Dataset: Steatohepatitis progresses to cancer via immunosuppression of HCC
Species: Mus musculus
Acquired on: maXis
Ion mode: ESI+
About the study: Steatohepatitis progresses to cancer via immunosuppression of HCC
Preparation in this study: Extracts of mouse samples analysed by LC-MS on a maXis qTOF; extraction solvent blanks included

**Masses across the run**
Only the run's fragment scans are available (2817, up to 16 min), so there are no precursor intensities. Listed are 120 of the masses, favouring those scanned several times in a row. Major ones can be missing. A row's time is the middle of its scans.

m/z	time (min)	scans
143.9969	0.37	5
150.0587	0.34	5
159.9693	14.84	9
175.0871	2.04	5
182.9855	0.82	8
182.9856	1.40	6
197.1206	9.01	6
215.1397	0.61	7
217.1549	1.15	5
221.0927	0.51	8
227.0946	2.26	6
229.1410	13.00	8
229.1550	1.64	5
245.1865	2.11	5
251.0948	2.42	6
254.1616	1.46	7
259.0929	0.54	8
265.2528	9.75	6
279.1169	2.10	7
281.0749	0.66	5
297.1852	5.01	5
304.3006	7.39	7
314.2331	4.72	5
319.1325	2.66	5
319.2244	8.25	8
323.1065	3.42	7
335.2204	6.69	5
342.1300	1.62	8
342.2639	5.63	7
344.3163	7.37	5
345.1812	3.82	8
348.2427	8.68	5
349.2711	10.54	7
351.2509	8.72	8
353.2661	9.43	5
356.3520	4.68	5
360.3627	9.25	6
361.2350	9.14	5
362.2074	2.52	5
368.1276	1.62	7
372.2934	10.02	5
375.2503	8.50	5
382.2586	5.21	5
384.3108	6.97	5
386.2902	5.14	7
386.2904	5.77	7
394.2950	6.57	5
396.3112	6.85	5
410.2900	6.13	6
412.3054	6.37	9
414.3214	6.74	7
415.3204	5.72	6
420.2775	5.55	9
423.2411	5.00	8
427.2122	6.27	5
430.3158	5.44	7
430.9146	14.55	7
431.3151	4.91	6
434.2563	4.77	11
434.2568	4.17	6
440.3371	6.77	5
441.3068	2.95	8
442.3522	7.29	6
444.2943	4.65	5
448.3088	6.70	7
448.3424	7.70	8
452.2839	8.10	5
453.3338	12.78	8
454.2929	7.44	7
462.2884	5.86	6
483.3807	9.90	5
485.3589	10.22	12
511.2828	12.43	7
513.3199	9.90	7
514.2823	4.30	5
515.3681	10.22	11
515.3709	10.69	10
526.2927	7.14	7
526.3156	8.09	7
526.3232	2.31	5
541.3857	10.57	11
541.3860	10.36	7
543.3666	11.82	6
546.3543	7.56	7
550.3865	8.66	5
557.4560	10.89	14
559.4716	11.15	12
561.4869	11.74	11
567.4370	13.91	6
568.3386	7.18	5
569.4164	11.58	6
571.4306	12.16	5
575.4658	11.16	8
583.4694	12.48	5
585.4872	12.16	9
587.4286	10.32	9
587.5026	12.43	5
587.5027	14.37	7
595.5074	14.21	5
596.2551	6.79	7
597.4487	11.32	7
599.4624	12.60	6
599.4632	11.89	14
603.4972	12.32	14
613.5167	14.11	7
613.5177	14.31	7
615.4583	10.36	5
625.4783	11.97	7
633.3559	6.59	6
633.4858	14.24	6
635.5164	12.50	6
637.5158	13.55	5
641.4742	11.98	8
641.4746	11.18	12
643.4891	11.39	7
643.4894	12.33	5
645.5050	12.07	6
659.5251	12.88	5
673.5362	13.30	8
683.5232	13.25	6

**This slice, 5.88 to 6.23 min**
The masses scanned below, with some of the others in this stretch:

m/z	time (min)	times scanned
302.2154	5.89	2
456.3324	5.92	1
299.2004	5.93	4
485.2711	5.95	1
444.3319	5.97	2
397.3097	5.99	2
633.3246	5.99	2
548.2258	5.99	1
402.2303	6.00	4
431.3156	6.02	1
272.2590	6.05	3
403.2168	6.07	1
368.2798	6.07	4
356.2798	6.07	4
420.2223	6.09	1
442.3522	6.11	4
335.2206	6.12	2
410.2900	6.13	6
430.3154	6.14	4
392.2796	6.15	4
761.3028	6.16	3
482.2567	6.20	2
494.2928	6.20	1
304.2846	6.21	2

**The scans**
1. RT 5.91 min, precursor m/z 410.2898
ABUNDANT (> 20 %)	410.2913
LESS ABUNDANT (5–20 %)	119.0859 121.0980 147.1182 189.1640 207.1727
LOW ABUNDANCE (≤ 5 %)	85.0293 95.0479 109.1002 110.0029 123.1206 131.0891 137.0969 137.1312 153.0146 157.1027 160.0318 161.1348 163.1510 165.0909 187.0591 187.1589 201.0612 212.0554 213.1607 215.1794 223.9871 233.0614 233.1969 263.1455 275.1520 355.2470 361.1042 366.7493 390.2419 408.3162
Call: Best ion formula, uncertain: C23H40NO5+.

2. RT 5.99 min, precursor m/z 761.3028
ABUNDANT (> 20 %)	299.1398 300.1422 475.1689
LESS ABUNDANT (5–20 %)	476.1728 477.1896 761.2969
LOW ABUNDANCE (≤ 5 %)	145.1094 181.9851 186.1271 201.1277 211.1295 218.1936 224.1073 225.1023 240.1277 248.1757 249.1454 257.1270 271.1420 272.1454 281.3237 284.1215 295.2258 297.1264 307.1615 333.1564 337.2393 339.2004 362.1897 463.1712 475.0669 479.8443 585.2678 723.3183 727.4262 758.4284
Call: Best ion formula, uncertain: C39H45N4O12+.
Peaks:
761.2969: C39H45N4O12+ (precursor)
299.1398: C17H19N2O3+
272.1454: C8H22N3O7+

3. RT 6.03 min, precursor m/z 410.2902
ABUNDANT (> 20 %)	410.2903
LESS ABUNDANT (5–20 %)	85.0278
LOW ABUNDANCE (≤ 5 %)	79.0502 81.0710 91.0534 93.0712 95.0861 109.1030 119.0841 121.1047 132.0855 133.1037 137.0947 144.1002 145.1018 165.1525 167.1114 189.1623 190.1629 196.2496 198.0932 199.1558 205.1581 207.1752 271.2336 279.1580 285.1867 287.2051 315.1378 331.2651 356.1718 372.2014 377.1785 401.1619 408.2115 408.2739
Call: Best ion formula, uncertain: C23H40NO5+.

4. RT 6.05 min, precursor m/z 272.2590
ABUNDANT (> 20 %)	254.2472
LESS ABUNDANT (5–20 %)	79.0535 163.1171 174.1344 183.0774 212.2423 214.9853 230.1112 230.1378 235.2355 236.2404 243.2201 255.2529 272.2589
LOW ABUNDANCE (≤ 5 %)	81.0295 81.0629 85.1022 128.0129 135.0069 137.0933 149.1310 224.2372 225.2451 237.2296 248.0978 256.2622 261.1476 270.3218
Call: Ion C16H34NO2+, likely [M+H]+ of C16H33NO2; structure open. This scan alone may not settle the call.
Peaks:
272.2589: C16H34NO2+ (precursor)
254.2472: C16H32NO+ loss of H2O
79.0535: C6H7+

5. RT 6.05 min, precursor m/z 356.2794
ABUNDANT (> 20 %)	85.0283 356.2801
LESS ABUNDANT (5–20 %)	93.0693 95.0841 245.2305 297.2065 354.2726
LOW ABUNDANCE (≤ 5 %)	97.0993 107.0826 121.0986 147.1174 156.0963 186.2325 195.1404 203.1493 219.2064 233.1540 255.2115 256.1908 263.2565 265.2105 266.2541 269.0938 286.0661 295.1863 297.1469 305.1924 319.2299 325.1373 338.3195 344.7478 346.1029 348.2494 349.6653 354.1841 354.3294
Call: The ion is C20H38NO4+.

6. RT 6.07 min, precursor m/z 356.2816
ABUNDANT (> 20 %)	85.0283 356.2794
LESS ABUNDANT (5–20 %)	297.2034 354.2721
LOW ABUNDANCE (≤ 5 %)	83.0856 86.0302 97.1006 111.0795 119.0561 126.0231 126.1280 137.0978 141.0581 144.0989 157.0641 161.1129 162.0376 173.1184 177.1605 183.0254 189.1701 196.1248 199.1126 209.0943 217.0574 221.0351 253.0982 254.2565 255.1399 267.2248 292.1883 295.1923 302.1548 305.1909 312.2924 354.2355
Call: The ion is C20H38NO4+. This scan alone may not settle the call.
Peaks:
356.2794: C20H38NO4+ (precursor)
157.0641: C11H9O+
111.0795: C7H11O+
85.0283: C4H5O2+
83.0856: C6H11+

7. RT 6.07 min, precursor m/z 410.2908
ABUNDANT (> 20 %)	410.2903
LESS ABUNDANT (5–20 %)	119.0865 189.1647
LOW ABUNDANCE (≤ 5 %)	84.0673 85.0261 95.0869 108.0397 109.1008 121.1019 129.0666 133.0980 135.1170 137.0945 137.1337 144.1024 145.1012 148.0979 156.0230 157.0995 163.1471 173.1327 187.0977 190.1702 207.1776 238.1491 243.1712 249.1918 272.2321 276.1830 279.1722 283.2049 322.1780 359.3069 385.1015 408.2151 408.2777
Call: Best ion formula, uncertain: C23H40NO5+.

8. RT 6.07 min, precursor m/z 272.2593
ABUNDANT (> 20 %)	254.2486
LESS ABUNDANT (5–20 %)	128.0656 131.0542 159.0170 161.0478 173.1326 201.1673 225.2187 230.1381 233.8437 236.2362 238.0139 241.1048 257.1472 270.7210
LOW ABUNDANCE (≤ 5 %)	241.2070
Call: Best ion formula, uncertain: C16H34NO2+.
Peaks:
254.2486: C16H32NO+ loss of H2O
236.2362: C16H30N+ loss of 2 H2O

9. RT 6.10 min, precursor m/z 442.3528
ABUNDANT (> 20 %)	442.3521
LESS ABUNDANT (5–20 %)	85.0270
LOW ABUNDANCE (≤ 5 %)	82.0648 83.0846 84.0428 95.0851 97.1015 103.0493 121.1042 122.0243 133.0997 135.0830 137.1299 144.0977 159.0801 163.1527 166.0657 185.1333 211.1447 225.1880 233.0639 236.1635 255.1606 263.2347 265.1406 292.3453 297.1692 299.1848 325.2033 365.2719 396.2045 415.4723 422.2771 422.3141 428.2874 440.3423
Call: Best ion formula, uncertain: C25H48NO5+. This scan alone may not settle the call.

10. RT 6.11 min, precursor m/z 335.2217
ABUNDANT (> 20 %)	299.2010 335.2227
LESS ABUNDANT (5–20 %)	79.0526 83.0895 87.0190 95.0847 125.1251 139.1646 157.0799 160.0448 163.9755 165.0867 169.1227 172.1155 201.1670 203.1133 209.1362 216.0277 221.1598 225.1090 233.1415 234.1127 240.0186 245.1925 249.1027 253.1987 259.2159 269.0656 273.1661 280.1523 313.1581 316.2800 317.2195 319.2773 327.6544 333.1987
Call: The ion is C20H31O4+.

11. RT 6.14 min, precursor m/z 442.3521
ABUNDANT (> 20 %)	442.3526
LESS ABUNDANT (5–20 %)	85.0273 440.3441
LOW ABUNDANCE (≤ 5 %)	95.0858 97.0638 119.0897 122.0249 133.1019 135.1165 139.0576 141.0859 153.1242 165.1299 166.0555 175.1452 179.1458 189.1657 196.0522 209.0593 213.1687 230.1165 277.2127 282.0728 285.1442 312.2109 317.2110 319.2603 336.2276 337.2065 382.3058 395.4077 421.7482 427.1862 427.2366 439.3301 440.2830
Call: Best ion formula, uncertain: C25H48NO5+. This scan alone may not settle the call.

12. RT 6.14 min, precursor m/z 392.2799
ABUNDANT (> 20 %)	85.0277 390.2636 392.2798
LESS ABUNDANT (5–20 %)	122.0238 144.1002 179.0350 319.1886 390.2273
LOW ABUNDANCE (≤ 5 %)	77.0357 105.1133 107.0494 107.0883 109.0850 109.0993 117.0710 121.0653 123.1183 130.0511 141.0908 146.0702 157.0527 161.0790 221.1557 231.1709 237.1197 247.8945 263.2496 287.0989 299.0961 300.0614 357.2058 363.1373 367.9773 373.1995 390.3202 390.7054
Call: The ion is C23H38NO4+.

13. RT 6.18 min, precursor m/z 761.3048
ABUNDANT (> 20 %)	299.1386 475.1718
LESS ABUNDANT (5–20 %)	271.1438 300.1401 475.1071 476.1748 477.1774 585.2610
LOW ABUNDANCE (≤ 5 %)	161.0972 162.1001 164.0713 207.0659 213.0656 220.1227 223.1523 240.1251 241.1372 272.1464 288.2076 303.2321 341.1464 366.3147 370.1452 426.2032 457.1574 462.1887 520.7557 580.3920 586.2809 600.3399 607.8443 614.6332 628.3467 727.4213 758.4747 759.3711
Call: [M+H]+ of C39H44N4O12; a weak lead is Bilirubin glucuronide, C=CC1=C(C)C(=Cc2[nH]c(Cc3[nH]c(C=C4NC(=O)C(C)=C4C=C)c(C)c3CCC(=O)O)c(CCC(=O)OC3OC(C(=O)O)C(O)C(O)C3O)c2C)NC1=O or something close to it. Likely class: Tetrapyrroles and derivatives.
Chance of each structure for C39H44N4O12 [M+H]+:
Bilirubin glucuronide, C=CC1=C(C)C(=Cc2[nH]c(Cc3[nH]c(C=C4NC(=O)C(C)=C4C=C)c(C)c3CCC(=O)O)c(CCC(=O)OC3OC(C(=O)O)C(O)C(O)C3O)c2C)NC1=O 0.23
mono(glucosyluronic acid)bilirubin, C=CC1=C(C)C(=Cc2[nH]c(Cc3[nH]c(C=C4NC(=O)C(C)=C4C=C)c(C)c3CCC(=O)OC3OC(C(=O)O)C(O)C(O)C3O)c(CCC(=O)O)c2C)NC1=O 0.21
C=CC1=C(C)C(=Cc2[nH]c(Cc3[nH]c(C=C4NC(=O)C(C)=C4C=C)c(C)c3CCC(=O)O)c(CCC(=O)OC3C(O)C(O)OC(C(=O)O)C3O)c2C)NC1=O 0.03
C=CC1=C(C)C(=Cc2[nH]c(Cc3[nH]c(C=C4NC(=O)C(C)=C4C=C)c(C)c3CCC(=O)O)c(CCC(=O)OC3C(O)OC(C(=O)O)C(O)C3O)c2C)NC1=O 0.03
other 0.50
Peaks:
585.2610: C34H37N2O7+
475.1718: C23H27N2O9+
475.1071: C20H19N4O10+
299.1386: C17H19N2O3+
271.1438: C16H19N2O2+

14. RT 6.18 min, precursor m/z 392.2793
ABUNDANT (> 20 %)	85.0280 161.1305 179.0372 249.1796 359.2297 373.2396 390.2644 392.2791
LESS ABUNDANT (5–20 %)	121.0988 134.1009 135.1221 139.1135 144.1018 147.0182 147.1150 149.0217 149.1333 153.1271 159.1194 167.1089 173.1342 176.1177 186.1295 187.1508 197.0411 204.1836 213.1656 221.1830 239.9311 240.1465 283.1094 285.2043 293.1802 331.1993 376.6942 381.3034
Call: Best ion formula, uncertain: C23H38NO4+.

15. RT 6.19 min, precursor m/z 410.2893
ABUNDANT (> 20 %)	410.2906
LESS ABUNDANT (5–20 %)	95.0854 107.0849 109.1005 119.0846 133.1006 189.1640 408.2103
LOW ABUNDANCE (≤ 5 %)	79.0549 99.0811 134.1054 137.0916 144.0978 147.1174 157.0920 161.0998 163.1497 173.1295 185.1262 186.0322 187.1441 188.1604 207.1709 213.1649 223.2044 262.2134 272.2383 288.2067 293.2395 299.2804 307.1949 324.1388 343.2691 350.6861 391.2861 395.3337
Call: Best ion formula, uncertain: C23H40NO5+.
Peaks:
410.2906: C23H40NO5+ (precursor)
288.2067: C19H28O2+•
272.2383: C19H30N+
223.2044: C15H27O+
213.1649: C16H21+
189.1640: C14H21+
147.1174: C11H15+
133.1006: C10H13+
119.0846: C9H11+
109.1005: C8H13+
107.0849: C8H11+
99.0811: C6H11O+
95.0854: C7H11+
79.0549: C6H7+

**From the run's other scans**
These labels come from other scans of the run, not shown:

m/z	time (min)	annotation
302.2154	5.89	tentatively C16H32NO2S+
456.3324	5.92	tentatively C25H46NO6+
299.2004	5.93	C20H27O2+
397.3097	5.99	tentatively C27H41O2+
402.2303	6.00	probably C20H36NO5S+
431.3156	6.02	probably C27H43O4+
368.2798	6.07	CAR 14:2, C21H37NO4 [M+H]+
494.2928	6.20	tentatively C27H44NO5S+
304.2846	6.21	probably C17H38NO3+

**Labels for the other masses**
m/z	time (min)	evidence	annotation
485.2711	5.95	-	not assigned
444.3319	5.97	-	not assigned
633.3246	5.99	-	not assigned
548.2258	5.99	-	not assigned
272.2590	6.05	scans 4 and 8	probably C16H33NO2 [M+H]+
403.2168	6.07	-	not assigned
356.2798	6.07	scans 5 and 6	probably C20H38NO4+
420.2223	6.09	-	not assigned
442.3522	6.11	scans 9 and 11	tentatively C25H48NO5+
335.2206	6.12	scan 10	probably C20H31O4+
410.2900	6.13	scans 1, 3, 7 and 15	tentatively C23H40NO5+
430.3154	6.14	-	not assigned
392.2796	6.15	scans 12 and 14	probably C23H38NO4+
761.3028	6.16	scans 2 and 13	tentatively Bilirubin glucuronide or an isomer, C39H44N4O12 [M+H]+
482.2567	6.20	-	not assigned